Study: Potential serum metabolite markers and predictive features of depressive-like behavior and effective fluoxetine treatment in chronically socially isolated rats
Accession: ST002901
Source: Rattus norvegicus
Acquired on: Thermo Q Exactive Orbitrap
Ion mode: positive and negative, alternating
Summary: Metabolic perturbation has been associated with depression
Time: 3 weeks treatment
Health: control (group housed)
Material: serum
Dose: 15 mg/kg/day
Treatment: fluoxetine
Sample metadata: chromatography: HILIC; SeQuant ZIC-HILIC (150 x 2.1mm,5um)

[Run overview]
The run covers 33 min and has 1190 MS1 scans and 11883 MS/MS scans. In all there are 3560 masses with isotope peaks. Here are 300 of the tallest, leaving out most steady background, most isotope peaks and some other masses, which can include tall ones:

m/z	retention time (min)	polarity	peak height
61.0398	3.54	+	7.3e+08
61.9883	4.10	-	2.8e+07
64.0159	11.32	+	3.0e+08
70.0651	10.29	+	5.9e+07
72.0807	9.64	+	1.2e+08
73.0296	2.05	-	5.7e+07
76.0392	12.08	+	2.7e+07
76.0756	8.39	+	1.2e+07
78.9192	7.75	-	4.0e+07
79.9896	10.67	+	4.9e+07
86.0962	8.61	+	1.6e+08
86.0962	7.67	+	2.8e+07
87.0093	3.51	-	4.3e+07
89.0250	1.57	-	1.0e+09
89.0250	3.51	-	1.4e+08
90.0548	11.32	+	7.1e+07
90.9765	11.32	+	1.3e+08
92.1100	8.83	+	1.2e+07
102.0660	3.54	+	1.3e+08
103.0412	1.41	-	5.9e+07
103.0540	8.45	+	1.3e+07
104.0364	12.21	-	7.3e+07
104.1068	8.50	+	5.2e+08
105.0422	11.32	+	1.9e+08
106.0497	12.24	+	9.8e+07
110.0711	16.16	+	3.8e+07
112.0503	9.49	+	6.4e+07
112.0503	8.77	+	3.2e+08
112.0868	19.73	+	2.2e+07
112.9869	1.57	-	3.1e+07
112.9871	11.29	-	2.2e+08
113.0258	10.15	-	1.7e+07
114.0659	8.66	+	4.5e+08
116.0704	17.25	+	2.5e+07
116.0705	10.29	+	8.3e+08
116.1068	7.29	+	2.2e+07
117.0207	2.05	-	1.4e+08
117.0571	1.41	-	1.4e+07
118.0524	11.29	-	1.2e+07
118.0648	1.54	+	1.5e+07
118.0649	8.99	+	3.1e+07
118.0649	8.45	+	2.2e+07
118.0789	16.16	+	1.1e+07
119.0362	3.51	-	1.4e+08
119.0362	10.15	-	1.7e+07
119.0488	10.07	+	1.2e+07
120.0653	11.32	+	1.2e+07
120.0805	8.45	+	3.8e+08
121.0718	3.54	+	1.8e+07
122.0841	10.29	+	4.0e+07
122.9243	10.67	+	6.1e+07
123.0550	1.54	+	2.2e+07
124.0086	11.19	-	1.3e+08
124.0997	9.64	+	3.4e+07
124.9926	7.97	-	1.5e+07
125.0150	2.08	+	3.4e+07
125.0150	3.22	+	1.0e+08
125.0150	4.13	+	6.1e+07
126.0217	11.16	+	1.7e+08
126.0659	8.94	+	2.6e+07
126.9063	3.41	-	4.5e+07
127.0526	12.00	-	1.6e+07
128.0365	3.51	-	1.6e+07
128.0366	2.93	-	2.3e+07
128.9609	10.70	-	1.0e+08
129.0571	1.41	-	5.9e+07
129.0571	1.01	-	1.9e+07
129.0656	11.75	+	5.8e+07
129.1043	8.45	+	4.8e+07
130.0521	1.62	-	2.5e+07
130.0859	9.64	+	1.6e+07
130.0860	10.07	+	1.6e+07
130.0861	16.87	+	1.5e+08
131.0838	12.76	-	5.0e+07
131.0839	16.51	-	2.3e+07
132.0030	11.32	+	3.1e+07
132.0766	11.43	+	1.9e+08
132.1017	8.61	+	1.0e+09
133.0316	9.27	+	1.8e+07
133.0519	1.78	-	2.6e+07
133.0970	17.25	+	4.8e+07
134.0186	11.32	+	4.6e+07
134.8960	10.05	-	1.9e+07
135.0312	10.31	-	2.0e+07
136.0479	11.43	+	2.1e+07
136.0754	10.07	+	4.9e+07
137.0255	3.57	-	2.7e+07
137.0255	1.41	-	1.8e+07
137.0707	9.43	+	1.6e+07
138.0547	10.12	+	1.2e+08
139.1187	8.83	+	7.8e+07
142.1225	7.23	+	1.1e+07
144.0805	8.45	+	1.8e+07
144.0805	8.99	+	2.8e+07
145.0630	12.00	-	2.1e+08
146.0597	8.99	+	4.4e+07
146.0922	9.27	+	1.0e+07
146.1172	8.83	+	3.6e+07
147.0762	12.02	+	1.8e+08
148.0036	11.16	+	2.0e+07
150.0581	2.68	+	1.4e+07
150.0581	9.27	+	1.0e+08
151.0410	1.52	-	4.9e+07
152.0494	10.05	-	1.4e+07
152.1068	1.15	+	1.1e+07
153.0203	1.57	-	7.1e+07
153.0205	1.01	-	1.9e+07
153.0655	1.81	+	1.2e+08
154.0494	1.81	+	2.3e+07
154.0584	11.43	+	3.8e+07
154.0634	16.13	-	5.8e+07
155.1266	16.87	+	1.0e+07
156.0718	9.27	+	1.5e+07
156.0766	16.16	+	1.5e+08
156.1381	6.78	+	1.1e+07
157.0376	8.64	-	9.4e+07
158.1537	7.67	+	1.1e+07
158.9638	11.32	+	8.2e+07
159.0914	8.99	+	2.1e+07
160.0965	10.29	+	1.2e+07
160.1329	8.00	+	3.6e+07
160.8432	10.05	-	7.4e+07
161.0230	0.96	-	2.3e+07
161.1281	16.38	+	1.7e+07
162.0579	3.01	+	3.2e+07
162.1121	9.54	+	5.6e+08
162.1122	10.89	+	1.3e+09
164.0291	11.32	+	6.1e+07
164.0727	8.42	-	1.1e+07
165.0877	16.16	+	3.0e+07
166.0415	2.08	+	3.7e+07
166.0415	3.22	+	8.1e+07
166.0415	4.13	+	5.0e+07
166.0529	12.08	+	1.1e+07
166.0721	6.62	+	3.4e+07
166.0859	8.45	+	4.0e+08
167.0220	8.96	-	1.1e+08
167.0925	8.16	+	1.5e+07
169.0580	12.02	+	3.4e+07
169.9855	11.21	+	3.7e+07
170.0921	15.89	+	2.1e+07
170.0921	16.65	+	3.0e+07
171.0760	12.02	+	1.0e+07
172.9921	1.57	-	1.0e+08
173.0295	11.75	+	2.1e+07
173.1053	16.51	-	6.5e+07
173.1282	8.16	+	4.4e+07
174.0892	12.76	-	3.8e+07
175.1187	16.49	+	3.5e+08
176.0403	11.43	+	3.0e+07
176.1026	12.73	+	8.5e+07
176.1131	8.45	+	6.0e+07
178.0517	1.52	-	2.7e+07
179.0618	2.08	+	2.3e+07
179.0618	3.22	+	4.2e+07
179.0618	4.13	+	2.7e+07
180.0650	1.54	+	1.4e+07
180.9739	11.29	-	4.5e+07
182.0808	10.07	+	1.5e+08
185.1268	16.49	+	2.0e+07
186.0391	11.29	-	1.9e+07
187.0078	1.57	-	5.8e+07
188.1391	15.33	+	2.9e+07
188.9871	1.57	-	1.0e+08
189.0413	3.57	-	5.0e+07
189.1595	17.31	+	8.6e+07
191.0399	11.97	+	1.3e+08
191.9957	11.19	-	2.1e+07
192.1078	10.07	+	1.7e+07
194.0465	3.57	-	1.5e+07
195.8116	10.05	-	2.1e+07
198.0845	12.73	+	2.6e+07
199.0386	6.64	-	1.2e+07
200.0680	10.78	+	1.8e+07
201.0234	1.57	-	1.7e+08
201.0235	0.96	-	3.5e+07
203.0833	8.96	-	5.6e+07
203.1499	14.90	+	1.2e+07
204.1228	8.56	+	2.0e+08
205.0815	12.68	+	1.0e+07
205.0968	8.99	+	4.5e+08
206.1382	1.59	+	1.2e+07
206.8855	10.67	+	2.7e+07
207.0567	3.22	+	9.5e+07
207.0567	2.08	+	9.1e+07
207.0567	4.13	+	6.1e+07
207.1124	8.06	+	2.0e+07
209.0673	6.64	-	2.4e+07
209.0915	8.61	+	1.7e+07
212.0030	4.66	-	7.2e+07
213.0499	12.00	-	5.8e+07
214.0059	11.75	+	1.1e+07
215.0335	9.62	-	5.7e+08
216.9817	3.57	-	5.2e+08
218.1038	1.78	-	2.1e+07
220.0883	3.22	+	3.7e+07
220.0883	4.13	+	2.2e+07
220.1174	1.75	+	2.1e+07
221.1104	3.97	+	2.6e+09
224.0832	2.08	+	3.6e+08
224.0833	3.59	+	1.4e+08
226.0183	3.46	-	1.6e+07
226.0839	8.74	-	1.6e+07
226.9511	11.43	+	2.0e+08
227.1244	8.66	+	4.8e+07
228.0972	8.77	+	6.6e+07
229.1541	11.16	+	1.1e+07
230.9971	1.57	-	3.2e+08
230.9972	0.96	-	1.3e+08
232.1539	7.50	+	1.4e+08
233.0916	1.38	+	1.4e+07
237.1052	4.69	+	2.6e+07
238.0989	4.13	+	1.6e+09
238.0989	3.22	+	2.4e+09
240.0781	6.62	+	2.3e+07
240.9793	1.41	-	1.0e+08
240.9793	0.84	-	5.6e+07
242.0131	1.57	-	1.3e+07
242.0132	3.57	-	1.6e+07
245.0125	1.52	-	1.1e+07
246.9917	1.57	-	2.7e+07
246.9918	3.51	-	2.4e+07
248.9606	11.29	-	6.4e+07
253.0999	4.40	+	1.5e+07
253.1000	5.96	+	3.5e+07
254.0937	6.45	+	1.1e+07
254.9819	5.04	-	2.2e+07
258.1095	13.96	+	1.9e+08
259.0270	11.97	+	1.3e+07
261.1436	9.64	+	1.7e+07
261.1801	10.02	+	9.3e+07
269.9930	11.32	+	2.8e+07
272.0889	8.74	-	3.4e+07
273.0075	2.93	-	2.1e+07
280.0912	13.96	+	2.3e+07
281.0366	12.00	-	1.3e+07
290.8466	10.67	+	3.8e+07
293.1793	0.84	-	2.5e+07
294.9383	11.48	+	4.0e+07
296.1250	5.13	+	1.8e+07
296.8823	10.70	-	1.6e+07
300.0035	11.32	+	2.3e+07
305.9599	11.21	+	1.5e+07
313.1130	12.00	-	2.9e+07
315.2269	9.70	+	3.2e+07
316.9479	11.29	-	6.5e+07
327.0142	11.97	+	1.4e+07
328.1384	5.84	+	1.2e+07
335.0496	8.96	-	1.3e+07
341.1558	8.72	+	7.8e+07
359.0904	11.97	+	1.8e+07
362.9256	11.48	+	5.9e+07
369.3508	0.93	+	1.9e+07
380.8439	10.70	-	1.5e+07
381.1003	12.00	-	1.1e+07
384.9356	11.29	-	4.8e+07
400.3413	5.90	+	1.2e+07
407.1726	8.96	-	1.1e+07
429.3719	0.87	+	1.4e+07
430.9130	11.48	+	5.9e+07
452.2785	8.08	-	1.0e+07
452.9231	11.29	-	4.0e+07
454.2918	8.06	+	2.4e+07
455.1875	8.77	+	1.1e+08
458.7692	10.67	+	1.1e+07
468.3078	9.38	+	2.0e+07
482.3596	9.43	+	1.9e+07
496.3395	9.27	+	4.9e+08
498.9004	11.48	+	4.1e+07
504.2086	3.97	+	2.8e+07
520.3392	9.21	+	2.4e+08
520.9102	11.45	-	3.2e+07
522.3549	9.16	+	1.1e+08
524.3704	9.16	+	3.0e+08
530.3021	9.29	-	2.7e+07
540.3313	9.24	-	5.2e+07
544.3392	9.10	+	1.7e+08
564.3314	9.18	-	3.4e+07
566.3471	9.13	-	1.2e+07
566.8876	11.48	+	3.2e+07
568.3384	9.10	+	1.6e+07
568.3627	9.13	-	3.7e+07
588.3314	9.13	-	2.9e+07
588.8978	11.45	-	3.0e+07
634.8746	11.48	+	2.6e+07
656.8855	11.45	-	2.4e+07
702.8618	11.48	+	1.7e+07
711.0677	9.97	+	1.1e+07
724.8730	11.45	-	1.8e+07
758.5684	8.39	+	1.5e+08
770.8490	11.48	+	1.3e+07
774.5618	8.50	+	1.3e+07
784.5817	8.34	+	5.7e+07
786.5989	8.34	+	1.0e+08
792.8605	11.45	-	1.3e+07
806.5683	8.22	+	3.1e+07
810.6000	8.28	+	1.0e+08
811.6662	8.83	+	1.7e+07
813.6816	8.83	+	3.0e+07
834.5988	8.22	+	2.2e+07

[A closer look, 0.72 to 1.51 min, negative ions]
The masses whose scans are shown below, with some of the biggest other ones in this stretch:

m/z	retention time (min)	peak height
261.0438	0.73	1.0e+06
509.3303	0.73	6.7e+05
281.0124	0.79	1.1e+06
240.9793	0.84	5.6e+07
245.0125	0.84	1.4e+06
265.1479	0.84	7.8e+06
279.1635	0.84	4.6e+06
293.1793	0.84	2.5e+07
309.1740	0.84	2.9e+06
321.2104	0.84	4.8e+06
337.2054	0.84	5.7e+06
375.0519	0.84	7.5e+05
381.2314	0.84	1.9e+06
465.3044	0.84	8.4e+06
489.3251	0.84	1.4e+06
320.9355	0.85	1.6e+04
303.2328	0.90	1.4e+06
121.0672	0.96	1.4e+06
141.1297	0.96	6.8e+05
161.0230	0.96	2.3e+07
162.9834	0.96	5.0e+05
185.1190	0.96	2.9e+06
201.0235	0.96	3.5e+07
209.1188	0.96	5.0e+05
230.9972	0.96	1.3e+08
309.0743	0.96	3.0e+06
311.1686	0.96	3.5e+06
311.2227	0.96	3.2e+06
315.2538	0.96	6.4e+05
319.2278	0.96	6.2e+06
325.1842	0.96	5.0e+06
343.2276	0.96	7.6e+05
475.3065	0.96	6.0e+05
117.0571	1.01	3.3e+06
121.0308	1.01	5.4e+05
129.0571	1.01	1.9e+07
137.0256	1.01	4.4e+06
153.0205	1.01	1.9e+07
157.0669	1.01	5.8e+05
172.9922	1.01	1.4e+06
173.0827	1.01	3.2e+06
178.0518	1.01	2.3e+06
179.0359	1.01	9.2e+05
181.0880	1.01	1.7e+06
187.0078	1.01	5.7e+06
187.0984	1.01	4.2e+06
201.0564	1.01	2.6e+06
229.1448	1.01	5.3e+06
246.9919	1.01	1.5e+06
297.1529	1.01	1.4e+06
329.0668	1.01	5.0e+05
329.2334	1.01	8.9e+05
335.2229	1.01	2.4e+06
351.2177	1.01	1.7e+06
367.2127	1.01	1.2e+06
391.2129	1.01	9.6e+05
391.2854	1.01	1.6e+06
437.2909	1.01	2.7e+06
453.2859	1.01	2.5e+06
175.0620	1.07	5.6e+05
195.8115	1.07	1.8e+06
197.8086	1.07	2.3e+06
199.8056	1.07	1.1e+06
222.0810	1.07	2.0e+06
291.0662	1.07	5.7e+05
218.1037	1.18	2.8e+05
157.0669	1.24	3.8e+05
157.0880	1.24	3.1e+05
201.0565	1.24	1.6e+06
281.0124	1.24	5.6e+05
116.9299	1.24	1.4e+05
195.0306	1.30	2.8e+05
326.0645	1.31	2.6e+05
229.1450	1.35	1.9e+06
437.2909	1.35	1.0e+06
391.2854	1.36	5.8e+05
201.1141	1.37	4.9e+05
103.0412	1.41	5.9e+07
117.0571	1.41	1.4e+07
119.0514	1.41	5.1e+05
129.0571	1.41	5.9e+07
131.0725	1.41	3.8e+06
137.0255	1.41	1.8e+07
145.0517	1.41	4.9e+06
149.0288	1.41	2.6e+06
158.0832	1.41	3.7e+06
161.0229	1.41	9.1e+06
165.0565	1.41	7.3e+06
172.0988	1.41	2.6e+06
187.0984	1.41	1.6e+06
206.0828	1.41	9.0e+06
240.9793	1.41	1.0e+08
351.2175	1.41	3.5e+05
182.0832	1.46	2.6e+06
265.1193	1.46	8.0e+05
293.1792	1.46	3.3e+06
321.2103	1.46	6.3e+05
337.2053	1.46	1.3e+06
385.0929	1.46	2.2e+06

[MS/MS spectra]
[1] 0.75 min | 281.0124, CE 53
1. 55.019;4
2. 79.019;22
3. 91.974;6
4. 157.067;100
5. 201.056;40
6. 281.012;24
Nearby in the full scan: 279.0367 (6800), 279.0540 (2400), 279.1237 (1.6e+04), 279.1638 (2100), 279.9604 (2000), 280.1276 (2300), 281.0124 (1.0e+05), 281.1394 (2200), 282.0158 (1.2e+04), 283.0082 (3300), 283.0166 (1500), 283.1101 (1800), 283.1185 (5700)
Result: Best ion formula, uncertain: C12H9O6S-. (p = 0.64).
Peak assignments:
  55.019 C3H3O-
  79.019 C5H3O-
  157.067 C11H9O-
  201.056 C12H9O3-
  281.012 precursor

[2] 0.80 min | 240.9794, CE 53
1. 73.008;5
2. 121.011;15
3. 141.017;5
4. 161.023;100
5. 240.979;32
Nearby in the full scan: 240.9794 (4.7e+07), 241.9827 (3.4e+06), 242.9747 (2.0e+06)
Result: Ion C7H4F3O4S-, likely [M-H]- of C7H5F3O4S; structure open. (p = 0.72). Class: Organic sulfuric acids and derivatives.
Peak assignments:
  121.011 C4H3F2O2-
  161.023 C7H4F3O-
  240.979 precursor

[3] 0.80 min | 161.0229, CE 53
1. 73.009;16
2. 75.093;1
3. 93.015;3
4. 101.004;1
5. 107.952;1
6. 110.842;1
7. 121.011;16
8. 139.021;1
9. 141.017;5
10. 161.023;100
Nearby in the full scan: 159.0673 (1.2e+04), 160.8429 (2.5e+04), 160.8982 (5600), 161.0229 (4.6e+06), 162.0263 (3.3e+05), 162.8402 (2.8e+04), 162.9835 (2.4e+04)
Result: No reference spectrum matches. Formula: undetermined. Losses from the precursor: HF to 141.017.

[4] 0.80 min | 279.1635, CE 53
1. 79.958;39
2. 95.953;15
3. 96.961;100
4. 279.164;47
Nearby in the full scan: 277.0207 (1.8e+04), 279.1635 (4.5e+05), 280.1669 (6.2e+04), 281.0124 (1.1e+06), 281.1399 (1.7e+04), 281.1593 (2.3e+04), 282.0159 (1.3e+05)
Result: Likely calcium adduct ion: CaC15H27O2-. (p = 0.83)

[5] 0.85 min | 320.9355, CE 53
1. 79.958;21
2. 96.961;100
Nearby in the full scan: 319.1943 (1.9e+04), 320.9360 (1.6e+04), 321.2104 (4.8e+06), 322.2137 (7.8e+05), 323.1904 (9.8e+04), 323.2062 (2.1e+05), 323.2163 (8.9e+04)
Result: Reads as inorganic or metal-containing ion. (p = 0.80) The spectrum may be mixed.

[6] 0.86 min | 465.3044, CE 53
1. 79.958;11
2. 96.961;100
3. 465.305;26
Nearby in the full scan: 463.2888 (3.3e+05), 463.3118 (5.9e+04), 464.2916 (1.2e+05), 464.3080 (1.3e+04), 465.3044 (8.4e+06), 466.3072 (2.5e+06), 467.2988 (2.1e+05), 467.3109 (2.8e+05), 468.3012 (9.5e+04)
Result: [M-H]- of C27H46O4S; probably cholesterol sulfate, CC(C)CCCC(C)C1CCC2C3CC=C4CC(OS(=O)(=O)O)CCC4(C)C3CCC12C or a near isomer. (p = 0.84). Class: Steroids and steroid derivatives.
Peak assignments:
  96.961 HO4S-
  465.305 precursor
Chance of each structure for C27H46O4S [M-H]-:
  cholesterol sulfate, CC(C)CCCC(C)C1CCC2C3CC=C4CC(OS(=O)(=O)O)CCC4(C)C3CCC12C: 0.32
  not listed: 0.68

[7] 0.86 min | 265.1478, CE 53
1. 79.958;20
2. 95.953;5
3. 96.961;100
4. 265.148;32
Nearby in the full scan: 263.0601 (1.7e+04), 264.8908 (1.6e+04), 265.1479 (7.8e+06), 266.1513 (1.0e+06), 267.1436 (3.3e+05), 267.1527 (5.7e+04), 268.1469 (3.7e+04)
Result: [M-H]- of C12H26O4S; a weak lead is Dodecyl sulfate, CCCCCCCCCCCCOS(=O)(=O)O or something close to it. (p = 0.61). Class: Organic sulfuric acids and derivatives.
Peak assignments:
  96.961 HO4S-
  265.148 precursor

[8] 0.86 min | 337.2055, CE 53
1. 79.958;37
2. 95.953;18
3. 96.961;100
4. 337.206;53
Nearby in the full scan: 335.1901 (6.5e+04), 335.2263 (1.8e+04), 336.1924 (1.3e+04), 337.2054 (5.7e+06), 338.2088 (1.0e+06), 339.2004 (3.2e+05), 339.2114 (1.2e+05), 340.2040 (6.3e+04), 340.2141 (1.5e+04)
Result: [M-H]- of C16H34O5S; a weak lead is 2-tetradecoxyethyl hydrogen sulfate, CCCCCCCCCCCCCCOCCOS(=O)(=O)O or something close to it. (p = 0.66). Class: Organic sulfuric acids and derivatives.
Peak assignments:
  96.961 HO4S-
  337.206 precursor

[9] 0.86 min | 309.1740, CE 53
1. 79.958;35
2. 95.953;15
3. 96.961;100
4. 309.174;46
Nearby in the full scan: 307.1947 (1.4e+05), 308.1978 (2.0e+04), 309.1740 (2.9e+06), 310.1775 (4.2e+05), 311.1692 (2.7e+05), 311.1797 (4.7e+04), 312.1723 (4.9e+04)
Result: [M-H]- of C14H30O5S; a weak lead is C12-ae1s (tentative), CCCCCCCCCCCCOCCOS(=O)(=O)O or something close to it. (p = 0.65). Class: Organic sulfuric acids and derivatives.
Peak assignments:
  96.961 HO4S-
  309.174 precursor

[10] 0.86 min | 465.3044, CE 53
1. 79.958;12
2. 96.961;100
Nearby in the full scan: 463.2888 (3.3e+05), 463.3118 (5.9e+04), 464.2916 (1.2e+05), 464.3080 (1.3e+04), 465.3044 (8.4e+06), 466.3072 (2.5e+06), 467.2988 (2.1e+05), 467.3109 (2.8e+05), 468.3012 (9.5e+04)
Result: [M-H]- of C27H46O4S; best candidate, uncertain: cholesterol sulfate, CC(C)CCCC(C)C1CCC2C3CC=C4CC(OS(=O)(=O)O)CCC4(C)C3CCC12C. (p = 0.52). Class: Steroids and steroid derivatives.
Peak assignments:
  96.961 HO4S-
Chance of each structure for C27H46O4S [M-H]-:
  cholesterol sulfate, CC(C)CCCC(C)C1CCC2C3CC=C4CC(OS(=O)(=O)O)CCC4(C)C3CCC12C: 0.52
  not listed: 0.48

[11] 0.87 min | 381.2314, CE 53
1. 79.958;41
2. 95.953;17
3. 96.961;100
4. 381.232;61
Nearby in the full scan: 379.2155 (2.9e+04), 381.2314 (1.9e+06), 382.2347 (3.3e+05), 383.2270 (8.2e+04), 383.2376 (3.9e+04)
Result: [M-H]- of C18H38O6S; a weak lead is 2-(2-tetradecoxyethoxy)ethyl hydrogen sulfate, CCCCCCCCCCCCCCOCCOCCOS(=O)(=O)O or something close to it. (p = 0.58). Class: Organic sulfuric acids and derivatives.
Peak assignments:
  96.961 HO4S-
  381.232 precursor

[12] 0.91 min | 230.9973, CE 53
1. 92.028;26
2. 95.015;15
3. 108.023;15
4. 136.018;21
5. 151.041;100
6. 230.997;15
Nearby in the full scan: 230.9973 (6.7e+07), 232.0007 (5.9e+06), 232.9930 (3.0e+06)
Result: Best ion formula, uncertain: C8H7O6S-. (p = 0.89).
Peak assignments:
  92.028 C6H4O-•
  95.015 C5H3O2-
  108.023 C6H4O2-•
  136.018 C7H4O3-•
  151.041 C8H7O3-
  230.997 precursor
Chance of each structure for C8H8O6S [M-H]-:
  methyl-4-hydroxybenzoate O-sulfate, COC(=O)c1ccc(OS(=O)(=O)O)cc1: 0.19
  Vanillin-4-sulfate, COc1cc(C=O)ccc1OS(=O)(=O)O: 0.04
  not listed: 0.77

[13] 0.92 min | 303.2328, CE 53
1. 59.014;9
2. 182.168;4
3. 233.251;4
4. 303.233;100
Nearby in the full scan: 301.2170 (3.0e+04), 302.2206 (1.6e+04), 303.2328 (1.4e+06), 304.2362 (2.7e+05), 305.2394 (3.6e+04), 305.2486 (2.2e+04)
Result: Ion C20H31O2-, likely [M-H]- of C20H32O2; structure open. (p = 0.71).
Peak assignments:
  59.014 C2H3O2-
  303.233 precursor

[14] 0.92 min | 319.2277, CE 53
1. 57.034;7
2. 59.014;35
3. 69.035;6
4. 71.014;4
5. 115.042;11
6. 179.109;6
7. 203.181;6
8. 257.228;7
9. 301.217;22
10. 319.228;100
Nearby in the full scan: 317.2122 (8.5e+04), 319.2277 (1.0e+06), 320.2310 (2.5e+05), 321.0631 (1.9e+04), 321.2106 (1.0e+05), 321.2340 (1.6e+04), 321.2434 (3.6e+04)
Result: A weak lead: FA 20:4;O, C20H32O3, [M-H]-. (p = 0.61).
Peak assignments:
  57.034 C3H5O-
  59.014 C2H3O2-
  69.035 C4H5O-
  71.014 C3H3O2-
  179.109 C11H15O2-
  203.181 C15H23-
  257.228 C19H29-
  319.228 precursor

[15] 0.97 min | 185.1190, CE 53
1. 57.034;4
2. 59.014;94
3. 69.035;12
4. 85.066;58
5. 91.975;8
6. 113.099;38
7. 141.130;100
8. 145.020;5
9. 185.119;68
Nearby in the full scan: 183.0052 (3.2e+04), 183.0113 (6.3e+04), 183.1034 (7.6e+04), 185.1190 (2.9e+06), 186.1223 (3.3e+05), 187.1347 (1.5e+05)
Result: A weak lead: FA 10:1;O, C10H18O3, [M-H]-. (p = 0.52).
Peak assignments:
  57.034 C3H5O-
  59.014 C2H3O2-
  69.035 C4H5O-
  85.066 C5H9O-
  141.130 C9H17O-
  185.119 precursor

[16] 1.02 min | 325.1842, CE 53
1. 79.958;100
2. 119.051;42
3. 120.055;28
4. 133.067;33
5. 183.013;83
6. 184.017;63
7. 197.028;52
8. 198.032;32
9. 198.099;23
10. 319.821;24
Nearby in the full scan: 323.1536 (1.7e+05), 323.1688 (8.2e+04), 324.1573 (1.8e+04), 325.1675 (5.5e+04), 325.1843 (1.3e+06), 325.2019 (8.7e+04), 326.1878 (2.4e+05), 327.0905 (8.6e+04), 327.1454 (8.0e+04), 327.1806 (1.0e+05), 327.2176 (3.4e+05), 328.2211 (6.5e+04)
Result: Ion C18H29O3S-, likely [M-H]- of C18H30O3S; structure open. (p = 0.81). Class: Benzene and substituted derivatives.
Peak assignments:
  119.051 C8H7O-
  133.067 C9H9O-
  183.013 C8H7O3S-
  197.028 C9H9O3S-

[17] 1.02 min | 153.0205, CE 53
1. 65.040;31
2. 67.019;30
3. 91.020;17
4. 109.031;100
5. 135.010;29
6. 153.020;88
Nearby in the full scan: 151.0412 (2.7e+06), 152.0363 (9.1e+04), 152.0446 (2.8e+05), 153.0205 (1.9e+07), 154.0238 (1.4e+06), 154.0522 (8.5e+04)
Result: Ion C7H5O4-, likely [M-H]- of C7H6O4; structure open. (p = 0.91).
Peak assignments:
  65.040 C5H5-
  67.019 C4H3O-
  109.031 C6H5O2-
  153.020 precursor
Chance of each structure for C7H6O4 [M-H]-:
  3,5-dihydroxybenzoic acid, O=C(O)c1cc(O)cc(O)c1: 0.13
  2,4-Dihydroxybenzoic acid, O=C(O)c1ccc(O)cc1O: 0.08
  2,6-Dihydroxybenzoic acid, O=C(O)c1c(O)cccc1O: 0.07
  not listed: 0.72

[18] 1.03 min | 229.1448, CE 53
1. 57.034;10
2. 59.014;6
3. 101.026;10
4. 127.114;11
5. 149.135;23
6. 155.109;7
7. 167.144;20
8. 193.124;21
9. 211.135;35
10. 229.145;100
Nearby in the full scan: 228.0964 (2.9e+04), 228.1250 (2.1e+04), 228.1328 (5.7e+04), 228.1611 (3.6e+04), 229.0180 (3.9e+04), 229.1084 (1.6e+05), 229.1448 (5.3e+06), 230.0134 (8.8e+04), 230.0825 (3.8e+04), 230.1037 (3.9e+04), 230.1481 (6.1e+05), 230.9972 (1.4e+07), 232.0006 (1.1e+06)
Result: Ion formula C12H21O4-; adduct and structure open. (p = 0.92).
Peak assignments:
  57.034 C3H5O-
  59.014 C2H3O2-
  101.026 C4H5O3-
  127.114 C8H15O-
  149.135 C11H17-
  155.109 C9H15O2-
  167.144 C11H19O-
  193.124 C12H17O2-
  211.135 C12H19O3-
  229.145 precursor

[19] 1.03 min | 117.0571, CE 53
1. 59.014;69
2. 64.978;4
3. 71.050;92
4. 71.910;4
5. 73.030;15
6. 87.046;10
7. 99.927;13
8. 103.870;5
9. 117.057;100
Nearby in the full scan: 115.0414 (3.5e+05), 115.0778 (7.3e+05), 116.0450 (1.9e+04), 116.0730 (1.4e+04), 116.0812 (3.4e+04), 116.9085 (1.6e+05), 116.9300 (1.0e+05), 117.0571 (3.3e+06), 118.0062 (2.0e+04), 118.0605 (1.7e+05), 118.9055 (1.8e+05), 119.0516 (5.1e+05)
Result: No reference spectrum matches. Formula: undetermined.

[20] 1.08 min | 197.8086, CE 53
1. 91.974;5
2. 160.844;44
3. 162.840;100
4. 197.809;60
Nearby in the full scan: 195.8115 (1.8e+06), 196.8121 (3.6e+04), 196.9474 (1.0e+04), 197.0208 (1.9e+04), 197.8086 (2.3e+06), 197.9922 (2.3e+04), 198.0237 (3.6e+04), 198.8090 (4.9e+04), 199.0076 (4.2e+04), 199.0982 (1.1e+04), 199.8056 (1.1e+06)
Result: Reads as inorganic or metal-containing ion. A better scan would help confirm this. (p = 0.78)

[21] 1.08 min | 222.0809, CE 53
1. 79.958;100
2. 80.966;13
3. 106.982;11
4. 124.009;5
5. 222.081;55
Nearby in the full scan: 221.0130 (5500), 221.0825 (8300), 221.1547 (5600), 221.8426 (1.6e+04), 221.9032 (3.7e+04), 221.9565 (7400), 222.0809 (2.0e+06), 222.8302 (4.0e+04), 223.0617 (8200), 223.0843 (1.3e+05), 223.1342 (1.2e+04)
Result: Reads as inorganic or metal-containing ion. (p = 0.80)

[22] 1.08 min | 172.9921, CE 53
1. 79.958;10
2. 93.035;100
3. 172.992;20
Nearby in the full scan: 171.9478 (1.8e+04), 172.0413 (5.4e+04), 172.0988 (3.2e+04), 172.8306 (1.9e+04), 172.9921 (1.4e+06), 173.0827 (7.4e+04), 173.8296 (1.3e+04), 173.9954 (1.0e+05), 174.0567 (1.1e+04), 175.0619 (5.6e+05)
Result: Ion C6H5O4S-, likely [M-H]- of C6H6O4S; structure open. (p = 0.85).
Peak assignments:
  93.035 C6H5O-
  172.992 precursor
Chance of each structure for C6H6O4S [M-H]-:
  O-phenolsulfonic acid, O=S(=O)(O)c1ccccc1O: 0.10
  Phenylsulfate, O=S(=O)(O)Oc1ccccc1: 0.06
  m-Phenolsulfonic acid, O=S(=O)(O)c1cccc(O)c1: 0.04
  not listed: 0.80

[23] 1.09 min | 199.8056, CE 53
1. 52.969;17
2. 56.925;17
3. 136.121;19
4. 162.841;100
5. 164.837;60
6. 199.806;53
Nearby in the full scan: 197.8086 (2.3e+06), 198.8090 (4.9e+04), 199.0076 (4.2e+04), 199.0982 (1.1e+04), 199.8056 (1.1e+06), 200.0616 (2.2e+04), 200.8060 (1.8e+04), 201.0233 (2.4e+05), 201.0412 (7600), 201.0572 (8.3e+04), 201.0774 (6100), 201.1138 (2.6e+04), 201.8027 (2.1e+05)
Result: Reads as inorganic or metal-containing ion. (p = 0.65)

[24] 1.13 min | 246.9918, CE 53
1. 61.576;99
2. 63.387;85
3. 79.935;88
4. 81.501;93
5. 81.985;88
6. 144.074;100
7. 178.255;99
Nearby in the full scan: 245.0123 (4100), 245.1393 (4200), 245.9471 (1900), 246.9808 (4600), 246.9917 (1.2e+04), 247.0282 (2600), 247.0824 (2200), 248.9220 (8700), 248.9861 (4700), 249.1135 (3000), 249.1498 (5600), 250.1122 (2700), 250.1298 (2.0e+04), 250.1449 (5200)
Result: Ion formula C8H7O7S-; adduct and structure open. A better scan would help confirm this. Much of the strong signal is not assigned to this ion.

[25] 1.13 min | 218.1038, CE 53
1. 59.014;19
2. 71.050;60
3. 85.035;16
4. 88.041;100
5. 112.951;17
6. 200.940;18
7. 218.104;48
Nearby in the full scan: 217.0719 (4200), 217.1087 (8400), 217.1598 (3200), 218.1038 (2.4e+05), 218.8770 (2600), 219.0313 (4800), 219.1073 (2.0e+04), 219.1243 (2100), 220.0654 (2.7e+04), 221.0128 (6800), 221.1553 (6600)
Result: Likely pantothenic acid, CC(C)(CO)C(O)C(=O)NCCC(=O)O (C9H17NO5, [M-H]-). (p = 0.72).
Peak assignments:
  59.014 C2H3O2- acetate or sugar cross-ring ion
  71.050 C4H7O- (piece *C(C)(C)CO)
  88.041 C3H6NO2-
  218.104 precursor
Chance of each structure for C9H17NO5 [M-H]-:
  pantothenic acid, CC(C)(CO)C(O)C(=O)NCCC(=O)O: 0.72
  3-[(2,5-dihydroxy-4-methylpentanoyl)amino]propanoic acid, CC(CO)CC(O)C(=O)NCCC(=O)O: 0.03
  not listed: 0.25

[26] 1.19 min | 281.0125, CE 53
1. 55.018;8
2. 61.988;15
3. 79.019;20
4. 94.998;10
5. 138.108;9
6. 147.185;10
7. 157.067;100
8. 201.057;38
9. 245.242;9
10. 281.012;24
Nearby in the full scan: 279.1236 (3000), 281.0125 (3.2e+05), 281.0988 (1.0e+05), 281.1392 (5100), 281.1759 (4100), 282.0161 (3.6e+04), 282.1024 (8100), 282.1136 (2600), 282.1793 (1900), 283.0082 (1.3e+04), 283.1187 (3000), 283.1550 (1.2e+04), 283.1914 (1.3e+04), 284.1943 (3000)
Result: Best ion formula, uncertain: C12H9O6S-. (p = 0.64).
Peak assignments:
  55.018 C3H3O-
  79.019 C5H3O-
  157.067 C11H9O-
  201.057 C12H9O3-
  281.012 precursor

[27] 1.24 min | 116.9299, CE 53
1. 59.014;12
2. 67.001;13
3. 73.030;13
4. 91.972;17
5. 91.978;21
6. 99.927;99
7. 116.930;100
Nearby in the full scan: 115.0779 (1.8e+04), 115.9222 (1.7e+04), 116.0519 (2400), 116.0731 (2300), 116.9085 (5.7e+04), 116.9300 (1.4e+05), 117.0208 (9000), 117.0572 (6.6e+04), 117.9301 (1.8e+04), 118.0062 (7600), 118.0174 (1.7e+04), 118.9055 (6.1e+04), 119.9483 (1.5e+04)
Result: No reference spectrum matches. Formula: undetermined.

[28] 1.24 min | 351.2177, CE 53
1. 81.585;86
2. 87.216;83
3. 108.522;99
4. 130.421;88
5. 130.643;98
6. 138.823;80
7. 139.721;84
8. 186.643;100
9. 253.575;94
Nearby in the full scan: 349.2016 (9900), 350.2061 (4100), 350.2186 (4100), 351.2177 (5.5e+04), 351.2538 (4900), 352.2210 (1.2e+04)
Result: Ion formula C20H31O5-; adduct and structure open. A better scan would help confirm this. Much of the strong signal is not assigned to this ion.

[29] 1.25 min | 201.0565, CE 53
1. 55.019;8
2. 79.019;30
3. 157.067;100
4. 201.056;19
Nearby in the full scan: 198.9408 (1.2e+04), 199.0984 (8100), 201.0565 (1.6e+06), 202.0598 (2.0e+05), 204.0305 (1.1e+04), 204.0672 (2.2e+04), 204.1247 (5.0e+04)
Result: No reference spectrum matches. Formula: undetermined. Losses from the precursor: CO2 to 157.067.

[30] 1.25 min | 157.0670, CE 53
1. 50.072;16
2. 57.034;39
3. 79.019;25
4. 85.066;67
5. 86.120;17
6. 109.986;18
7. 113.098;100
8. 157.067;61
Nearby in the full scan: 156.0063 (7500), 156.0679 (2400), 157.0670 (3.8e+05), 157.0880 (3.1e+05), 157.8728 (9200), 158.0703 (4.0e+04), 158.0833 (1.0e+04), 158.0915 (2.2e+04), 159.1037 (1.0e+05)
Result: Comes out with scan 26, whose fragments include this mass, so it may be a piece broken off in the ion source. Going by this scan only: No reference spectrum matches. Formula: undetermined.

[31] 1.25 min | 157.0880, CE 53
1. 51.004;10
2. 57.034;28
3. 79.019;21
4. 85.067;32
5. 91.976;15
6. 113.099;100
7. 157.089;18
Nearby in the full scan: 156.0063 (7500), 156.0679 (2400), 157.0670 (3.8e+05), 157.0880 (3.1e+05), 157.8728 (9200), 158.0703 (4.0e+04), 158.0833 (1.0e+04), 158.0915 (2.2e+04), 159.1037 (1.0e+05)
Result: Best ion formula, uncertain: C8H13O3-. (p = 0.81) The spectrum may be mixed.
Peak assignments:
  57.034 C3H5O-
  79.019 C5H3O-
  85.067 C5H9O-
  113.099 C7H13O-
  157.089 precursor
Chance of each structure for C8H14O3 [M-H]-:
  3-Oxooctanoic acid, CCCCCC(=O)CC(=O)O: 0.09
  3-Oxovalproic acid, CCCC(C(=O)O)C(=O)CC: 0.04
  not listed: 0.87

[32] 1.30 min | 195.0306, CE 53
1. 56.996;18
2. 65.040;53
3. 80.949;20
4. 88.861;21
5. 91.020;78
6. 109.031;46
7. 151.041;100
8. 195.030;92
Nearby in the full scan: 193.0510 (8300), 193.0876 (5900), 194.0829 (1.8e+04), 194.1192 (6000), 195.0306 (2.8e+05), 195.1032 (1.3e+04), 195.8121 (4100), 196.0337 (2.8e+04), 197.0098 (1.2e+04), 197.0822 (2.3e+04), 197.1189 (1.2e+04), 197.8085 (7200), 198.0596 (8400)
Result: Ion C9H7O5-, likely [M-H]- of C9H8O5; structure open. (p = 0.85).
Peak assignments:
  65.040 C5H5-
  109.031 C6H5O2-
  151.041 C8H7O3-
  195.030 precursor
Chance of each structure for C9H8O5 [M-H]-:
  (3-carboxyoxyphenyl) acetate, CC(=O)Oc1cccc(OC(=O)O)c1: 0.16
  not listed: 0.84

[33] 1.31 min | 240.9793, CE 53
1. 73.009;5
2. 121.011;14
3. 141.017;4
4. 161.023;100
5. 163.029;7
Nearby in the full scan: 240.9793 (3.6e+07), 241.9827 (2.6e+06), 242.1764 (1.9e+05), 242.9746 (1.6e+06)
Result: Ion C7H4F3O4S-, likely [M-H]- of C7H5F3O4S; structure open. (p = 0.72). Class: Organic sulfuric acids and derivatives.
Peak assignments:
  121.011 C4H3F2O2-
  161.023 C7H4F3O-

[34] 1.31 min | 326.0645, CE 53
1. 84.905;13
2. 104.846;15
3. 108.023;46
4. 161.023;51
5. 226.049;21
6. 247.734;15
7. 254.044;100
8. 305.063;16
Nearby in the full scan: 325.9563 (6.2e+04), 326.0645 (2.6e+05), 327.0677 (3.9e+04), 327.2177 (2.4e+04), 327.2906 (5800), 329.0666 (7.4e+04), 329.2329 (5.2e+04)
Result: Likely Fluazifop, CC(Oc1ccc(Oc2ccc(C(F)(F)F)cn2)cc1)C(=O)O (C15H12F3NO4, [M-H]-). (p = 0.72).
Peak assignments:
  161.023 C7H4F3O-
  226.049 C11H7F3NO-
Chance of each structure for C15H12F3NO4 [M-H]-:
  Fluazifop, CC(Oc1ccc(Oc2ccc(C(F)(F)F)cn2)cc1)C(=O)O: 0.72
  not listed: 0.28

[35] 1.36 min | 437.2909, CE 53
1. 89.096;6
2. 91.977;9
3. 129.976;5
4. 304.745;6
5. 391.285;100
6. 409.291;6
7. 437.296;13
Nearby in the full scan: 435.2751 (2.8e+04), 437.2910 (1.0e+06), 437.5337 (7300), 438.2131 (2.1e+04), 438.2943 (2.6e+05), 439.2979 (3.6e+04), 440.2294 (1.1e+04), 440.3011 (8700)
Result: Ion formula C25H41O6-; adduct and structure open. A better scan would help confirm this.

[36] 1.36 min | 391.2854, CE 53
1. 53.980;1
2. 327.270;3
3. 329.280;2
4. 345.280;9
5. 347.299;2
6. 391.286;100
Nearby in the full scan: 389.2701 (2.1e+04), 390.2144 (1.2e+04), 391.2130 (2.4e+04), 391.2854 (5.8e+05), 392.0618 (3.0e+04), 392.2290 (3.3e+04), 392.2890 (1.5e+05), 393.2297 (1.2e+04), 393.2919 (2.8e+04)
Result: Ion formula C24H39O4-; adduct and structure open. (p = 1.00). Class: Steroids and steroid derivatives.
Peak assignments:
  327.270 C23H35O-
  345.280 C23H37O2-
  391.286 precursor

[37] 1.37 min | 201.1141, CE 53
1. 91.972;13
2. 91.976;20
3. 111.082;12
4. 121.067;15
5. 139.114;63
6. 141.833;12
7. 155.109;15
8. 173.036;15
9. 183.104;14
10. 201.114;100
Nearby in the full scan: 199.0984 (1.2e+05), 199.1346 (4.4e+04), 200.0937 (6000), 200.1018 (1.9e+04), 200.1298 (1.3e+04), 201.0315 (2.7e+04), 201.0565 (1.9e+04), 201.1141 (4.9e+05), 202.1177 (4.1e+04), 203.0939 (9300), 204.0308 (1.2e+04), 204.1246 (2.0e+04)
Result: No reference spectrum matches. Formula: undetermined. Losses from the precursor: H2O to 183.104, CH2O2 to 155.109.

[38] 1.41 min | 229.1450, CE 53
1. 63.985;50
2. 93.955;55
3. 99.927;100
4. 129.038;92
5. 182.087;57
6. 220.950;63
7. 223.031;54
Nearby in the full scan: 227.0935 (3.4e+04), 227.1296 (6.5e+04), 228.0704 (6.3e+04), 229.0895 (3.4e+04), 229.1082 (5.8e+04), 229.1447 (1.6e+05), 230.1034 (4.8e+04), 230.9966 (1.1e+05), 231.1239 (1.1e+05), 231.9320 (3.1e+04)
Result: Best ion formula, uncertain: C12H21O4-. A better scan would help confirm this. Much of the strong signal is not assigned to this ion.

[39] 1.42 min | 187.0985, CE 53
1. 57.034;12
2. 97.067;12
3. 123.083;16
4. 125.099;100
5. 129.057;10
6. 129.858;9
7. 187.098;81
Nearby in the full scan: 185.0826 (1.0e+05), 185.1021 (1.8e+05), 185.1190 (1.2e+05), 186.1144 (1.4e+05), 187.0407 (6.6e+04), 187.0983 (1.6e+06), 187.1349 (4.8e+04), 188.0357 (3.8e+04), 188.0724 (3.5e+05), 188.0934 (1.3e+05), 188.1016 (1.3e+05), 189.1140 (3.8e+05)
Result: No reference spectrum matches. Formula: undetermined. Losses from the precursor: CH2O2 + H2O to 123.083.

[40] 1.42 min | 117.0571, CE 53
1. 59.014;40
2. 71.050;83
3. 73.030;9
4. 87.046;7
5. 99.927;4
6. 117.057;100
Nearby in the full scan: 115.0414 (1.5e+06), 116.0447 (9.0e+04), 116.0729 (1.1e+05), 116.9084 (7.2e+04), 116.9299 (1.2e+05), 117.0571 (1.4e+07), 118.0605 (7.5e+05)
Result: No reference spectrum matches. Formula: undetermined.

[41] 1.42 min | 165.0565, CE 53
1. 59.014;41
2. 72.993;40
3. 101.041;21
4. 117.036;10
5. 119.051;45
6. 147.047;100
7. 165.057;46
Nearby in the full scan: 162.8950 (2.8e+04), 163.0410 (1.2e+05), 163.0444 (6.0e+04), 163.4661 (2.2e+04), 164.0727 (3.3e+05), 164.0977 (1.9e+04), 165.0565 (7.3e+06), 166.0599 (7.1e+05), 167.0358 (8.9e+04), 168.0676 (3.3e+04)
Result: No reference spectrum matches. Formula: undetermined. Losses from the precursor: H2O to 147.047, CH2O2 to 119.051, CH2O2 + H2O to 101.041.

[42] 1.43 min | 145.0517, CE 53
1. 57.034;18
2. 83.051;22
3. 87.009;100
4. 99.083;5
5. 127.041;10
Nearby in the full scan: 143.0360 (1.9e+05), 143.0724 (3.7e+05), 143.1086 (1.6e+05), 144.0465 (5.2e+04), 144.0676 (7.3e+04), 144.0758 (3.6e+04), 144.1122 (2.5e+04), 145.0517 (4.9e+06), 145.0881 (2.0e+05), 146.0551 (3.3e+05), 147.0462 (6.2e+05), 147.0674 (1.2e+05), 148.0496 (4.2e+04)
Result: Best ion formula, uncertain: C6H9O4-. (p = 0.89).
Peak assignments:
  57.034 C3H5O-
  83.051 C5H7O-
  87.009 C3H3O3-
  127.041 C6H7O3-

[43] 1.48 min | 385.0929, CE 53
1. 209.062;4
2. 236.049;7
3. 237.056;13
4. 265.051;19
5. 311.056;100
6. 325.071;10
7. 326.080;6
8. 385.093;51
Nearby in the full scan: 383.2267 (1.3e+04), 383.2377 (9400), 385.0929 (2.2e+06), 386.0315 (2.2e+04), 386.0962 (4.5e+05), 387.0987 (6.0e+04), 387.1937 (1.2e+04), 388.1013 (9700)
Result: Ion formula C20H17O8-; adduct and structure open. (p = 0.94).
Peak assignments:
  209.062 C14H9O2-
  237.056 C15H9O3-
  265.051 C16H9O4-
  311.056 C17H11O6-
  385.093 precursor

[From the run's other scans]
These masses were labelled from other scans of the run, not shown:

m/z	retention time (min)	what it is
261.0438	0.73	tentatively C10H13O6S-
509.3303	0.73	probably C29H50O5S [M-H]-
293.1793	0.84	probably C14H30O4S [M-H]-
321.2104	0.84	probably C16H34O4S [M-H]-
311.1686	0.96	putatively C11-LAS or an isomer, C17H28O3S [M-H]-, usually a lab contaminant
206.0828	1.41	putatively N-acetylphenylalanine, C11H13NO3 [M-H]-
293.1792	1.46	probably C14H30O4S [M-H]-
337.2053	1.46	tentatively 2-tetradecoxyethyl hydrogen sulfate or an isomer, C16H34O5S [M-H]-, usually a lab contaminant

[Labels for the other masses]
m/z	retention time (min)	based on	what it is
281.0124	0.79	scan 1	tentatively C12H9O6S-
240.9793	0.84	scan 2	probably C7H5F3O4S [M-H]-
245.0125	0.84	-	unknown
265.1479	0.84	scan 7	tentatively Dodecyl sulfate or an isomer, C12H26O4S [M-H]-, usually a lab contaminant
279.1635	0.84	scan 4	probably a calcium adduct ion
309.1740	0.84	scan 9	tentatively C12-ae1s (tentative) or an isomer, C14H30O5S [M-H]-, usually a lab contaminant
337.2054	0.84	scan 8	tentatively 2-tetradecoxyethyl hydrogen sulfate or an isomer, C16H34O5S [M-H]-, usually a lab contaminant
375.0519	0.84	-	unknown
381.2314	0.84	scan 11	tentatively 2-(2-tetradecoxyethoxy)ethyl hydrogen sulfate or an isomer, C18H38O6S [M-H]-, usually a lab contaminant
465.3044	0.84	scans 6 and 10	likely cholesterol sulfate or an isomer, C27H46O4S [M-H]-
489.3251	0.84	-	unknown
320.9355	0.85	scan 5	probably an inorganic or metal-containing ion
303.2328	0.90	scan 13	probably C20H32O2 [M-H]-
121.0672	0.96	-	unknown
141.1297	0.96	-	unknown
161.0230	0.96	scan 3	unknown
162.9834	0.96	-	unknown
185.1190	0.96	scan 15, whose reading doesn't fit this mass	unknown
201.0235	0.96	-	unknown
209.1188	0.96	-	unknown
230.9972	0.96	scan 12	tentatively C8H7O6S-
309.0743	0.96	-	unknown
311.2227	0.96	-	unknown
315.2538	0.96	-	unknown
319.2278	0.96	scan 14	tentatively FA 20:4;O, C20H32O3 [M-H]-
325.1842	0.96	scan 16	probably C18H30O3S [M-H]-
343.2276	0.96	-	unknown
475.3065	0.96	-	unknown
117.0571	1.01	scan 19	unknown
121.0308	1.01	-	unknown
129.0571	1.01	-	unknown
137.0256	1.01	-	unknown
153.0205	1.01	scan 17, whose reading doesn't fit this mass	unknown
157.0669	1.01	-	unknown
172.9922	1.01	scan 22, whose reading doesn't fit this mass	unknown
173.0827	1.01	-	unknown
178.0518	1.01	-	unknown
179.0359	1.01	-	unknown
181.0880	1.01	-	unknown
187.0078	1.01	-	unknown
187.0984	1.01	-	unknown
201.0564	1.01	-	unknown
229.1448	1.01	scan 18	C12H21O4-
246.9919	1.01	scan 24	probably C8H7O7S- (the spectrum may be mixed)
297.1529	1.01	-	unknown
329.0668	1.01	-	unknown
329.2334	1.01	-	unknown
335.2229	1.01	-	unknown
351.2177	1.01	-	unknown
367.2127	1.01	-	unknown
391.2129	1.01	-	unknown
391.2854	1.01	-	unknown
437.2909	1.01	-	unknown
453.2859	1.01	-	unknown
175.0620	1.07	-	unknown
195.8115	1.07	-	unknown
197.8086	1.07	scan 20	probably an inorganic or metal-containing ion
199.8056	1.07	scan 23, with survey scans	probably an isotope peak of 197.8086
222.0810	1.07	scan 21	probably an inorganic or metal-containing ion
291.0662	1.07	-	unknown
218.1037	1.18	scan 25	likely pantothenic acid, C9H17NO5 [M-H]-
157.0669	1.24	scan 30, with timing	probably an in-source fragment of the molecule that gives 281.0124 (tentatively C12H9O6S-)
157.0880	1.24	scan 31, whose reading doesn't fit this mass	unknown
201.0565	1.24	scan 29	unknown
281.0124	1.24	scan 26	tentatively C12H9O6S-
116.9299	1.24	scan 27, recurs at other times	unknown (perhaps background, or a peak's tail)
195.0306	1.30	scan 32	probably C9H8O5 [M-H]-
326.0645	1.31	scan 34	likely Fluazifop, C15H12F3NO4 [M-H]-
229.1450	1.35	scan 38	tentatively C12H21O4- (the spectrum may be mixed)
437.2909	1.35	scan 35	probably C25H41O6-
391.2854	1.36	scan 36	C24H39O4-
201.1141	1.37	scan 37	unknown
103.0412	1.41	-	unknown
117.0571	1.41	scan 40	unknown
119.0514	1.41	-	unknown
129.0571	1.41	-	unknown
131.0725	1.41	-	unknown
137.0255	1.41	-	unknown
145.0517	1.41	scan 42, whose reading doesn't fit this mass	unknown
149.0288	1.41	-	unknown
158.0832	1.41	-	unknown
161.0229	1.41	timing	probably an in-source fragment of the molecule that gives 240.9793 (C7H5F3O4S)
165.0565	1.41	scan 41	unknown
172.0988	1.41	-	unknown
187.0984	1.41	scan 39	unknown
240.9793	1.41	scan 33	probably C7H5F3O4S [M-H]-
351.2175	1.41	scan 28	probably C20H31O5- (the spectrum may be mixed)
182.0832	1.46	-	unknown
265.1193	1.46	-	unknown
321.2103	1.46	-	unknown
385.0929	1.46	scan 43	C20H17O8-

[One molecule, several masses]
- At 1.41 min, 2 masses probably come from one molecule, C7H5F3O4S: 240.9793 [M-H]- and 161.0229 fragment.